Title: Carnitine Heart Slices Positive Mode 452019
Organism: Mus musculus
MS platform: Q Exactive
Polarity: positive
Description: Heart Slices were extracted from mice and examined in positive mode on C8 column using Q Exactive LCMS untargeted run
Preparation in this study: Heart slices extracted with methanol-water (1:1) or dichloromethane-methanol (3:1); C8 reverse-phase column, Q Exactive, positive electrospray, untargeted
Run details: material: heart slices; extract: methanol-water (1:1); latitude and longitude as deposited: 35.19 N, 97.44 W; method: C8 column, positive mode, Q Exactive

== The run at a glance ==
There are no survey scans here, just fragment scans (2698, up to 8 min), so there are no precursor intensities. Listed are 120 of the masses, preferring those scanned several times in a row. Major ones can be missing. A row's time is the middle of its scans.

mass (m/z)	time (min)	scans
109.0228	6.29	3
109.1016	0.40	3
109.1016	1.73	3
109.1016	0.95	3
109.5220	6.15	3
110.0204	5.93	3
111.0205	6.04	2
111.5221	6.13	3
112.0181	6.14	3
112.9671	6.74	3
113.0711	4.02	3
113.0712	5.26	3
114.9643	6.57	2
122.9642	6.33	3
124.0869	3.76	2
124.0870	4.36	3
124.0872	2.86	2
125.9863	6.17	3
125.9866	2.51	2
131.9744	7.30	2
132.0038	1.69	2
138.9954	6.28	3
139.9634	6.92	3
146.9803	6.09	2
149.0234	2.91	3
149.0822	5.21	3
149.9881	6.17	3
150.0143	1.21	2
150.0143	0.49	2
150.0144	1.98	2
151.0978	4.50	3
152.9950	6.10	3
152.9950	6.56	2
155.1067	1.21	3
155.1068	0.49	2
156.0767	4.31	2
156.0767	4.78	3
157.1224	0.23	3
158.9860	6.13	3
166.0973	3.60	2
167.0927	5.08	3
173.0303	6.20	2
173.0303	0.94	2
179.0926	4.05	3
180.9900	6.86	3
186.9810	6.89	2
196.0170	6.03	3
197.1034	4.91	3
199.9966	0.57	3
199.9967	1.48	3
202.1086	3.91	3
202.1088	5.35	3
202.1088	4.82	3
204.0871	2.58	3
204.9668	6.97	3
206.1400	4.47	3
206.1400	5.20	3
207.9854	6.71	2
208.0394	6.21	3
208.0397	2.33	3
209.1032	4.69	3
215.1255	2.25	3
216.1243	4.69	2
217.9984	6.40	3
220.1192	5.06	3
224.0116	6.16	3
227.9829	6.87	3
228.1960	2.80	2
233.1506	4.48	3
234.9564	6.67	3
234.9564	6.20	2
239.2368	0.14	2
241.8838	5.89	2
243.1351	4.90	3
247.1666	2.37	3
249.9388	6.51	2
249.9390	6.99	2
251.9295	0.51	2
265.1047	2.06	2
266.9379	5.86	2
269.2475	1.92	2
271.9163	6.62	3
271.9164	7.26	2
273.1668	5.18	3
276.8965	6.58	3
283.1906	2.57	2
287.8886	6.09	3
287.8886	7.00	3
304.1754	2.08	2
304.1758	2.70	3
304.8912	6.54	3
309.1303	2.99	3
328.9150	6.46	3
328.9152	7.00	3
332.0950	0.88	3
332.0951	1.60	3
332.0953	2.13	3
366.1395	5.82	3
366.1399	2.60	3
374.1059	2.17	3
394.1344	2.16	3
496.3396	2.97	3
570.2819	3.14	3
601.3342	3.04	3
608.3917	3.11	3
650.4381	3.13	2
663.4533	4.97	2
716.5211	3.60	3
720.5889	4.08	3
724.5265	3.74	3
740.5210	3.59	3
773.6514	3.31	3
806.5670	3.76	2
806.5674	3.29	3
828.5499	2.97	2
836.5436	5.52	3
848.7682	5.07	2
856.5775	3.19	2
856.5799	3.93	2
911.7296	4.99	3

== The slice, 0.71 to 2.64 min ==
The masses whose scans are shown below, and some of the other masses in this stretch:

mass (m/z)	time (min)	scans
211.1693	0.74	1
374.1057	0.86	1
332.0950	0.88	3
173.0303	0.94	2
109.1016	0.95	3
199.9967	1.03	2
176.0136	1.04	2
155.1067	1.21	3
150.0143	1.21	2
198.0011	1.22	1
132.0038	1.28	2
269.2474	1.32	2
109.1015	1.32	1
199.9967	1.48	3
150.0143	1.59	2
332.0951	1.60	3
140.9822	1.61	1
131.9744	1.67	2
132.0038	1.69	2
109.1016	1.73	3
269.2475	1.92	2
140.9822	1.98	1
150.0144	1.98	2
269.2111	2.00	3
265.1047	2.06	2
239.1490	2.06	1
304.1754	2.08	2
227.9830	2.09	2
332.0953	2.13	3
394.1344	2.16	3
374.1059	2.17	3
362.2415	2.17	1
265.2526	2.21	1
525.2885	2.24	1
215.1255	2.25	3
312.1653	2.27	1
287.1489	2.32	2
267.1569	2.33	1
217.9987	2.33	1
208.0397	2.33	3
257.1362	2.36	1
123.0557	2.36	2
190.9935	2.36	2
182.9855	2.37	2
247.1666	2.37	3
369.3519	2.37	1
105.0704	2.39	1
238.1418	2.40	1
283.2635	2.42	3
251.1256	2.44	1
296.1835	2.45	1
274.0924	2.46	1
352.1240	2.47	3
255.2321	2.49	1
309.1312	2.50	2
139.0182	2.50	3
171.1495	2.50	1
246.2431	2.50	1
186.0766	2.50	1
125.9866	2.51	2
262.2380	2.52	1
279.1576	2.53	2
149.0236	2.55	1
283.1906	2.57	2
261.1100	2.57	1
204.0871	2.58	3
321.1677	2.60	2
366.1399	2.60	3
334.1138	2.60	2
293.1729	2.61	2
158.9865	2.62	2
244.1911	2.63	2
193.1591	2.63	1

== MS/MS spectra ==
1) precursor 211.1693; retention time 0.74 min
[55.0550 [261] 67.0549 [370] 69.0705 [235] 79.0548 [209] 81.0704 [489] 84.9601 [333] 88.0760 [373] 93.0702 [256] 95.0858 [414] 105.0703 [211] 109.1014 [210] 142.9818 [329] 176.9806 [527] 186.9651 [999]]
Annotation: By mass alone: 109.1014 C8H13+, 95.0858 C7H11+, 93.0702 C7H9+, 81.0704 C6H9+, 79.0548 C6H7+, 69.0705 C5H9+, 67.0549 C5H7+, 55.0550 C4H7+.

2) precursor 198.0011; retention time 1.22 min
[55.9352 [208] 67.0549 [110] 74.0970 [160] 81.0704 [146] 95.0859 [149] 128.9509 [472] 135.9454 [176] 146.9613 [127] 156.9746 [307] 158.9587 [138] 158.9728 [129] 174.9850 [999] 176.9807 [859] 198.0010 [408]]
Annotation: Unassigned.

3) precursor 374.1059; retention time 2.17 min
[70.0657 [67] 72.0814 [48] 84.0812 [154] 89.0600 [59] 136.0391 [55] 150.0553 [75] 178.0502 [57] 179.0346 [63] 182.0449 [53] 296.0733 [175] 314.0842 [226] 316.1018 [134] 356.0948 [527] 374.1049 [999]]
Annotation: Likely formula C13H21NO10 ([M+Na]+, ion C13H21NNaO10+). Estimated probability 0.91. Class: Organooxygen compounds.
Annotated peaks:
m/z 374.1049 C13H21NNaO10+ (precursor)
m/z 356.0948 C13H19NNaO9+ (loss of H2O)
m/z 316.1018 C11H19NNaO8+ (loss of C2H2O2)
m/z 182.0449 C8H8NO4+
m/z 179.0346 C9H7O4+
m/z 178.0502 C9H8NO3+
m/z 150.0553 C8H8NO2+
m/z 136.0391 C7H6NO2+
m/z 89.0600 C4H9O2+
m/z 84.0812 C5H10N+
m/z 72.0814 C4H10N+
m/z 70.0657 C4H8N+
Chance of each structure for C13H21NO10 [M+Na]+:
N-Acetyl-9-O-acetylneuraminic acid, CC(=O)NC1C(O)CC(O)(C(=O)O)OC1C(O)C(O)COC(C)=O, p=13%
CC(=O)NC1C(OC(C)=O)CC(O)(C(=O)O)OC1C(O)C(O)CO, p=6%
7-O-Acetyl-N-acetylneuraminic acid, CC(=O)NC1C(O)CC(O)(C(=O)O)OC1C(OC(C)=O)C(O)CO, p=4%
none of these, p=77%

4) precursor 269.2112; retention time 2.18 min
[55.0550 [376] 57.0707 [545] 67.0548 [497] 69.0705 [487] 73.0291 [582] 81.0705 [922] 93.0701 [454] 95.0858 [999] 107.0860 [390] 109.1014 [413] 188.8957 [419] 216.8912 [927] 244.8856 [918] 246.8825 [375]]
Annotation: The ion is C16H29O3+. Estimated probability 0.97.
Annotated peaks:
m/z 109.1014 C8H13+
m/z 107.0860 C8H11+
m/z 95.0858 C7H11+
m/z 93.0701 C7H9+
m/z 81.0705 C6H9+
m/z 73.0291 C3H5O2+
m/z 69.0705 C5H9+
m/z 67.0548 C5H7+
m/z 57.0707 C4H9+
m/z 55.0550 C4H7+

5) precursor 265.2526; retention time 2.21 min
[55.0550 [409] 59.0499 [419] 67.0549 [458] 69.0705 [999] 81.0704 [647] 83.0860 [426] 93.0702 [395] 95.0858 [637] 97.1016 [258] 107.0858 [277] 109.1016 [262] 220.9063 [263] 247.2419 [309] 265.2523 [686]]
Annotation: The ion is C18H33O+. Estimated probability 1.00.
Annotated peaks:
m/z 265.2523 C18H33O+ (precursor)
m/z 247.2419 C18H31+ (loss of H2O)
m/z 109.1016 C8H13+
m/z 107.0858 C8H11+
m/z 97.1016 C7H13+
m/z 95.0858 C7H11+
m/z 93.0702 C7H9+
m/z 83.0860 C6H11+
m/z 81.0704 C6H9+
m/z 69.0705 C5H9+
m/z 67.0549 C5H7+
m/z 59.0499 C3H7O+
m/z 55.0550 C4H7+

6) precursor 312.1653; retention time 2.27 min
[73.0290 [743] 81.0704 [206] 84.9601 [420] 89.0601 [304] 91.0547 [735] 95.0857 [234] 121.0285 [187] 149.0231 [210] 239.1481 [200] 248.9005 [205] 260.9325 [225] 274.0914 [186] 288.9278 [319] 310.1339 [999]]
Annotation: Tentative composition C12H26NO8+. This spectrum alone may not be enough to confirm it.

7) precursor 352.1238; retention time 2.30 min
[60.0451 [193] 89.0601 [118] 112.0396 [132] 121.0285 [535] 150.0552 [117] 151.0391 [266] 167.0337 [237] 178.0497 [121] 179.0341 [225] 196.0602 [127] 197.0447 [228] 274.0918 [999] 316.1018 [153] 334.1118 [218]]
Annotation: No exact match. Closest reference: Aceneuramic acid, CC(=O)NC(C(O)CC(=O)C(=O)O)C(O)C(O)C(O)CO ([M+H]+ 310.1133), shifted by +42.0106 (+C2H2O). Ion C13H22NO10+, neutral C13H21NO10. The scaffold is a hypothesis.
Annotated peaks:
m/z 274.0918 C11H16NO7+ (loss of C2H6O3)
m/z 179.0341 C9H7O4+
m/z 178.0497 C9H8NO3+
m/z 167.0337 C8H7O4+
m/z 151.0391 C8H7O3+
m/z 150.0552 C8H8NO2+
m/z 121.0285 C7H5O2+
m/z 112.0396 C5H6NO2+
m/z 60.0451 C2H6NO+

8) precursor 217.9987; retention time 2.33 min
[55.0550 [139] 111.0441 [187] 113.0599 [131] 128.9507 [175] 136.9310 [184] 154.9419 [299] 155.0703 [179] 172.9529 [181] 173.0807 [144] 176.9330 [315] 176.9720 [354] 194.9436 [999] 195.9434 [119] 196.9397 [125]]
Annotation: Likely inorganic or metal-containing ion. Estimated probability 0.80.

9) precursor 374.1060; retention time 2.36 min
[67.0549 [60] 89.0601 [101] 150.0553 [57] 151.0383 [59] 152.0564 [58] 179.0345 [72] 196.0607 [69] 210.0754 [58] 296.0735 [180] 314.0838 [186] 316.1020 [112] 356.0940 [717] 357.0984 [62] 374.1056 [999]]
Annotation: Likely formula C13H21NO10 ([M+Na]+, ion C13H21NNaO10+).

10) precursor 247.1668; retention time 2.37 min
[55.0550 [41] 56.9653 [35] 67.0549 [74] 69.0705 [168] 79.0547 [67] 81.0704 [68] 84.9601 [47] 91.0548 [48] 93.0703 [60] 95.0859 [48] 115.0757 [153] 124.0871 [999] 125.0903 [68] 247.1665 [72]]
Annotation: Tentative composition C12H19N6+. Estimated probability 0.69.
Annotated peaks:
m/z 247.1665 C12H19N6+ (precursor)
m/z 124.0871 C6H10N3+
m/z 95.0859 C7H11+
m/z 93.0703 C7H9+
m/z 91.0548 C7H7+
m/z 81.0704 C6H9+
m/z 79.0547 C6H7+
m/z 69.0705 C5H9+
m/z 67.0549 C5H7+
m/z 55.0550 C4H7+

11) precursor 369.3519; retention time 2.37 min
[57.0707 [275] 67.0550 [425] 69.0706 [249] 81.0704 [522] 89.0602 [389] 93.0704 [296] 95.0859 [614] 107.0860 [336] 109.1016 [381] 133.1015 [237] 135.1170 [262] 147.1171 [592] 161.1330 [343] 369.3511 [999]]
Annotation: The ion is C27H45+. Estimated probability 1.00.
Annotated peaks:
m/z 369.3511 C27H45+ (precursor)
m/z 161.1330 C12H17+
m/z 147.1171 C11H15+
m/z 135.1170 C10H15+
m/z 133.1015 C10H13+
m/z 109.1016 C8H13+
m/z 107.0860 C8H11+
m/z 95.0859 C7H11+
m/z 93.0704 C7H9+
m/z 81.0704 C6H9+
m/z 69.0706 C5H9+
m/z 67.0550 C5H7+
m/z 57.0707 C4H9+

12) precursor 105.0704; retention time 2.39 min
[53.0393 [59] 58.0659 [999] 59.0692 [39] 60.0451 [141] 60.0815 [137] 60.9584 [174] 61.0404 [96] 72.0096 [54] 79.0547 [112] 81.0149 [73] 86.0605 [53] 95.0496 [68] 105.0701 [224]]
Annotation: By mass alone: 79.0547 C6H7+, 53.0393 C4H5+.

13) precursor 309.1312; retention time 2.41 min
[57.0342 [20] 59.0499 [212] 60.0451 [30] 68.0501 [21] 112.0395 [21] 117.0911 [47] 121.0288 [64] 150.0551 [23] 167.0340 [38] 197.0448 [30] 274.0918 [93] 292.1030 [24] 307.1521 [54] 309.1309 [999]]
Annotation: By mass alone: 117.0911 C6H13O2+, 112.0395 C5H6NO2+, 68.0501 C4H6N+, 60.0451 C2H6NO+, 59.0499 C3H7O+, 57.0342 C3H5O+.

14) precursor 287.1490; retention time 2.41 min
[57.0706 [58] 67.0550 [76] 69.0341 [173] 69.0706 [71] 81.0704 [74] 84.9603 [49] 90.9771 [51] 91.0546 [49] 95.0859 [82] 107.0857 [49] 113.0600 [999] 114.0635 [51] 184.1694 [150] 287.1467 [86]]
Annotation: Likely formula C14H22O6 ([M+H]+, ion C14H23O6+). Estimated probability 0.89.
Annotated peaks:
m/z 287.1467 C14H23O6+ (precursor)
m/z 113.0600 C6H9O2+
m/z 107.0857 C8H11+
m/z 95.0859 C7H11+
m/z 91.0546 C7H7+
m/z 81.0704 C6H9+
m/z 69.0706 C5H9+
m/z 69.0341 C4H5O+
m/z 67.0550 C5H7+
m/z 57.0706 C4H9+
Chance of each structure for C14H22O6 [M+H]+:
C=C(C)C(=O)OCCOCCOCCOC(=O)C(=C)C, p=38%
none of these, p=62%

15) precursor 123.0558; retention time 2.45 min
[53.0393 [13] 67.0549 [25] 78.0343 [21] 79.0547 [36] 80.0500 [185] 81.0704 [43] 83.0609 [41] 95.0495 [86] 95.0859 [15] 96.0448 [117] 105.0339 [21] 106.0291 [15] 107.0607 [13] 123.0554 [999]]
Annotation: Tentatively Nicotinamide, NC(=O)c1cccnc1 or a related isomer (C6H6N2O, [M+H]+). Estimated probability 0.67.
Annotated peaks:
m/z 123.0554 C6H7N2O+ (precursor)
m/z 106.0291 C6H4NO+ (loss of NH3)
m/z 96.0448 C5H6NO+ (loss of HCN)
m/z 80.0500 C5H6N+ (loss of HNCO)
m/z 78.0343 C5H4N+ (loss of CH3NO)
m/z 67.0549 C5H7+ (loss of CN2O)
m/z 53.0393 C4H5+ (loss of C2H2N2O)
Chance of each structure for C6H6N2O [M+H]+:
Nicotinamide, NC(=O)c1cccnc1, p=42%
none of these, p=58%

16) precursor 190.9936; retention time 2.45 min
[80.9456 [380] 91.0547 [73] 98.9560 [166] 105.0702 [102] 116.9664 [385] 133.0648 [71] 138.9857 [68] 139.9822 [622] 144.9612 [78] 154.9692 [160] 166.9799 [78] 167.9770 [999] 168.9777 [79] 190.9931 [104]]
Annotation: Likely inorganic or metal-containing ion. Estimated probability 0.80.

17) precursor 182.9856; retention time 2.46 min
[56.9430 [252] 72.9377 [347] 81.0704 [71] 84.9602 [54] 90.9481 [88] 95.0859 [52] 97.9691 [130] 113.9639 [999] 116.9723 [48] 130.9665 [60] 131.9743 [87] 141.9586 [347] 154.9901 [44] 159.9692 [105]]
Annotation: Likely inorganic or metal-containing ion. Estimated probability 0.80.

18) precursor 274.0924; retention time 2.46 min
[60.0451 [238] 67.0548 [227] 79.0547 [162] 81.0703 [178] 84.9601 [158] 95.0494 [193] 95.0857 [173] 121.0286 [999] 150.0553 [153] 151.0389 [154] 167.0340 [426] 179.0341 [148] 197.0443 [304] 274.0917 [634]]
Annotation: The ion is C11H16NO7+. Estimated probability 1.00.
Annotated peaks:
m/z 274.0917 C11H16NO7+ (precursor)
m/z 197.0443 C9H9O5+ (loss of C2H7NO2)
m/z 179.0341 C9H7O4+
m/z 167.0340 C8H7O4+
m/z 151.0389 C8H7O3+
m/z 150.0553 C8H8NO2+
m/z 121.0286 C7H5O2+
m/z 95.0857 C7H11+
m/z 95.0494 C6H7O+
m/z 81.0703 C6H9+
m/z 79.0547 C6H7+
m/z 67.0548 C5H7+
m/z 60.0451 C2H6NO+

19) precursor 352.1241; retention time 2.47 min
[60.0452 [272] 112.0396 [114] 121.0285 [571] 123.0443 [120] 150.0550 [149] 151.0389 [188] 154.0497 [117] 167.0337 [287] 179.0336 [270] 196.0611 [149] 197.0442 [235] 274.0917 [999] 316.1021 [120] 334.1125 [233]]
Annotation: Likely formula C13H21NO10 ([M+H]+, ion C13H22NO10+). Estimated probability 0.95.
Annotated peaks:
m/z 179.0336 C9H7O4+
m/z 167.0337 C8H7O4+
m/z 154.0497 C7H8NO3+
m/z 151.0389 C8H7O3+
m/z 150.0550 C8H8NO2+
m/z 123.0443 C7H7O2+
m/z 121.0285 C7H5O2+
m/z 112.0396 C5H6NO2+
m/z 60.0452 C2H6NO+
Chance of each structure for C13H21NO10 [M+H]+:
N-Acetyl-9-O-acetylneuraminic acid, CC(=O)NC1C(O)CC(O)(C(=O)O)OC1C(O)C(O)COC(C)=O, p=28%
CC(=O)NC1C(OC(C)=O)CC(O)(C(=O)O)OC1C(O)C(O)CO, p=12%
7-O-Acetyl-N-acetylneuraminic acid, CC(=O)NC1C(O)CC(O)(C(=O)O)OC1C(OC(C)=O)C(O)CO, p=7%
CC(=O)NC1C(O)CC(OC(C)=O)(C(=O)O)OC1C(O)C(O)CO, p=4%
CC(=O)N(C(C)=O)C1C(O)CC(O)(C(=O)O)OC1C(O)C(O)CO, p=3%
none of these, p=46%

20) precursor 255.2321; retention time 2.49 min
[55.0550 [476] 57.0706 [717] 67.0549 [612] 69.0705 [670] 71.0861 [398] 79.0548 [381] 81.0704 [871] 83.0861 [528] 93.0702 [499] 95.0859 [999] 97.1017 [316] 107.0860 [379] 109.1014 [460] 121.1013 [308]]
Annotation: The ion is C16H31O2+. Estimated probability 1.00.
Annotated peaks:
m/z 121.1013 C9H13+
m/z 109.1014 C8H13+
m/z 107.0860 C8H11+
m/z 97.1017 C7H13+
m/z 95.0859 C7H11+
m/z 93.0702 C7H9+
m/z 83.0861 C6H11+
m/z 81.0704 C6H9+
m/z 79.0548 C6H7+
m/z 71.0861 C5H11+
m/z 69.0705 C5H9+
m/z 67.0549 C5H7+
m/z 57.0706 C4H9+
m/z 55.0550 C4H7+

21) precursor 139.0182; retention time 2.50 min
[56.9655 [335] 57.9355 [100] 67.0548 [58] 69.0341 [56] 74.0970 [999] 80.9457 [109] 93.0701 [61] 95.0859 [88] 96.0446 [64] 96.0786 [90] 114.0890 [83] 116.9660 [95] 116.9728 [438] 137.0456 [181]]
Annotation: No annotation.

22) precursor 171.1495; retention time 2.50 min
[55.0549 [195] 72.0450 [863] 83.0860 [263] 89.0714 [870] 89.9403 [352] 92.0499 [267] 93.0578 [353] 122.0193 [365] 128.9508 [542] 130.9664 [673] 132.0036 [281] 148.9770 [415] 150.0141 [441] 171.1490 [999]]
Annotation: Tentatively 3-Cyclohexyl-1,1-dimethylurea, CN(C)C(=O)NC1CCCCC1 or a related isomer (C9H18N2O, [M+H]+).

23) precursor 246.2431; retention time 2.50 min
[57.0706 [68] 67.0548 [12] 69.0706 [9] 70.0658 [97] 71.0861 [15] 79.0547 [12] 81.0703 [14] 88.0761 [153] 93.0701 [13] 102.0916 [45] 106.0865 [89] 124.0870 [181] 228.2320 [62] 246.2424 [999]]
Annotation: The ion is C14H32NO2+. Estimated probability 0.99.
Annotated peaks:
m/z 246.2424 C14H32NO2+ (precursor)
m/z 228.2320 C14H30NO+ (loss of H2O)
m/z 93.0701 C7H9+
m/z 81.0703 C6H9+
m/z 79.0547 C6H7+
m/z 71.0861 C5H11+
m/z 69.0706 C5H9+
m/z 67.0548 C5H7+
m/z 57.0706 C4H9+

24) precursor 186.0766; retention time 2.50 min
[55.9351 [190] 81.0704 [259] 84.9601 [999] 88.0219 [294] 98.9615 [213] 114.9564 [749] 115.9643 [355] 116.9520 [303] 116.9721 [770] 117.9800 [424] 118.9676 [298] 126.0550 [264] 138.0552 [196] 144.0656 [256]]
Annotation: Tentative composition C8H12NO4+. This ion alone may not settle the call. Some main peaks are unassigned, so the spectrum may be mixed.

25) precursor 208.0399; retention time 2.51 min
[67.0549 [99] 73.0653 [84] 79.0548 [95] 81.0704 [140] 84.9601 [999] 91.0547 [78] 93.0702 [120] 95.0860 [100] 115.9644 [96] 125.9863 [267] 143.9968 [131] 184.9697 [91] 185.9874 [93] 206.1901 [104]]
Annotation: By mass alone: 73.0653 C4H9O+.

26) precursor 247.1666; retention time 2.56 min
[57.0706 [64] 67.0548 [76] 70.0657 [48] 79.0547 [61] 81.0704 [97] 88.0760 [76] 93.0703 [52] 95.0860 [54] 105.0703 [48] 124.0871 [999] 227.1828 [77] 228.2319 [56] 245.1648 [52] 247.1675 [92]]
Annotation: Tentative composition C12H19N6+. Estimated probability 0.89.
Annotated peaks:
m/z 247.1675 C12H19N6+ (precursor)
m/z 124.0871 C6H10N3+
m/z 105.0703 C8H9+
m/z 95.0860 C7H11+
m/z 93.0703 C7H9+
m/z 81.0704 C6H9+
m/z 79.0547 C6H7+
m/z 70.0657 C4H8N+
m/z 67.0548 C5H7+
m/z 57.0706 C4H9+

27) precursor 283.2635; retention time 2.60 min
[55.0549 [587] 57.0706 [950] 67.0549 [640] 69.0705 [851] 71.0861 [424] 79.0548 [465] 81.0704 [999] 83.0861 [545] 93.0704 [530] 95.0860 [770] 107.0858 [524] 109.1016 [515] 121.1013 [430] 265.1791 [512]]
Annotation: [M+H]+ of C18H34O2. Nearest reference: FA 18:1; the fit is partial.
Annotated peaks:
m/z 121.1013 C9H13+
m/z 109.1016 C8H13+
m/z 107.0858 C8H11+
m/z 95.0860 C7H11+
m/z 93.0704 C7H9+
m/z 83.0861 C6H11+
m/z 81.0704 C6H9+
m/z 79.0548 C6H7+
m/z 71.0861 C5H11+
m/z 69.0705 C5H9+
m/z 67.0549 C5H7+
m/z 57.0706 C4H9+
m/z 55.0549 C4H7+

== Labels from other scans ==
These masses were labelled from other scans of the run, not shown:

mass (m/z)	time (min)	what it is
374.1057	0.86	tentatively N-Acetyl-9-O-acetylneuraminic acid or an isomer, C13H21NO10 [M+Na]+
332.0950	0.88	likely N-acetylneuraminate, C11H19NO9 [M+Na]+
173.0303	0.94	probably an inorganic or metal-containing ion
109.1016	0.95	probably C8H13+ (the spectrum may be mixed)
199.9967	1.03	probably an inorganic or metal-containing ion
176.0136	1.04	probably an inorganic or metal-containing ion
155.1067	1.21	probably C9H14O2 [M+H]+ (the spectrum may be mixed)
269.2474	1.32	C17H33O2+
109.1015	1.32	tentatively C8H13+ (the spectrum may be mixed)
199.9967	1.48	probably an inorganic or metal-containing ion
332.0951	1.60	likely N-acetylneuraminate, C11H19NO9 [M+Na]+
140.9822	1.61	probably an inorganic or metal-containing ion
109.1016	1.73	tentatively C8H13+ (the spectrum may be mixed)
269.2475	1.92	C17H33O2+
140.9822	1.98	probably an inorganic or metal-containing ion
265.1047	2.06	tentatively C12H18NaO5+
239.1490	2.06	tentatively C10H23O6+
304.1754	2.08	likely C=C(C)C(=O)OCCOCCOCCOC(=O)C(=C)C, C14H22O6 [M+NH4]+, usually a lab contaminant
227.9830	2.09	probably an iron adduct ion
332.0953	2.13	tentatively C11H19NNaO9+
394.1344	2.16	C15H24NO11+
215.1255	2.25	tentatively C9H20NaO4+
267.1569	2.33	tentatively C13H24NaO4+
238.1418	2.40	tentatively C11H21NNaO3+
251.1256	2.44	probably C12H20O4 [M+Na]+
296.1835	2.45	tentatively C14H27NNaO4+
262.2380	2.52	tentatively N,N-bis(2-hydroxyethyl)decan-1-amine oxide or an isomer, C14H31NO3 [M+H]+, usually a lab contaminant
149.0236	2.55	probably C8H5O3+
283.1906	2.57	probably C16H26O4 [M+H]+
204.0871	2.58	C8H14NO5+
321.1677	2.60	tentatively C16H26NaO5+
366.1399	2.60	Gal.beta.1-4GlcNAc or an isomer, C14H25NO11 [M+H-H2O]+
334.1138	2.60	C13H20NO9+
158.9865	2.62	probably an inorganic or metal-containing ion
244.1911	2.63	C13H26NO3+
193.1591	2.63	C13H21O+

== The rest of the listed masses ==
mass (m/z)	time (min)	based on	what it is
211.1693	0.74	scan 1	unknown
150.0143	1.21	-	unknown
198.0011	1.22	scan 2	unknown
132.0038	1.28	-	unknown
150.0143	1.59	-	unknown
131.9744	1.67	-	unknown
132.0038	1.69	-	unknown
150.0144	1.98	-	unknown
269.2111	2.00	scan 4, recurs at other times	C16H29O3+ (perhaps background, or a peak's tail)
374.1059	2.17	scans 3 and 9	probably C13H21NO10 [M+Na]+
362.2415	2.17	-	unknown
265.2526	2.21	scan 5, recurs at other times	C18H33O+ (perhaps background, or a peak's tail)
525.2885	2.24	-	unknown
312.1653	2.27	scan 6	tentatively C12H26NO8+
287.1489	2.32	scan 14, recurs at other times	probably C14H22O6 [M+H]+ (perhaps background, or a peak's tail)
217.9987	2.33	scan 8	probably an inorganic or metal-containing ion
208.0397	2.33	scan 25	unknown
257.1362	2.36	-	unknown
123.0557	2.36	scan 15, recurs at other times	tentatively Nicotinamide or an isomer, C6H6N2O [M+H]+ (perhaps background, or a peak's tail)
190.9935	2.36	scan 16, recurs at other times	probably an inorganic or metal-containing ion (perhaps background, or a peak's tail)
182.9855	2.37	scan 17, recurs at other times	probably an inorganic or metal-containing ion (perhaps background, or a peak's tail)
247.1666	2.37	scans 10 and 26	tentatively C12H19N6+
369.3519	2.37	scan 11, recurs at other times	C27H45+ (perhaps background, or a peak's tail)
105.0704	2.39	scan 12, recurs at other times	unknown (perhaps background, or a peak's tail)
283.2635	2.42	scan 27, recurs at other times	tentatively FA 18:1 or an isomer, C18H34O2 [M+H]+ (perhaps background, or a peak's tail)
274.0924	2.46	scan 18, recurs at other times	C11H16NO7+ (perhaps background, or a peak's tail)
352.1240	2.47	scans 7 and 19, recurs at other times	probably C13H21NO10 [M+H]+ (perhaps background, or a peak's tail)
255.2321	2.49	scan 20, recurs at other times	C16H31O2+ (perhaps background, or a peak's tail)
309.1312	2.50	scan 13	unknown
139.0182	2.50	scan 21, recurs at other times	unknown (perhaps background, or a peak's tail)
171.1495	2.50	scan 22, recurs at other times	tentatively 3-Cyclohexyl-1,1-dimethylurea or an isomer, C9H18N2O [M+H]+ (perhaps background, or a peak's tail)
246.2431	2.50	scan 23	C14H32NO2+
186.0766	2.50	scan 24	tentatively C8H12NO4+ (the spectrum may be mixed)
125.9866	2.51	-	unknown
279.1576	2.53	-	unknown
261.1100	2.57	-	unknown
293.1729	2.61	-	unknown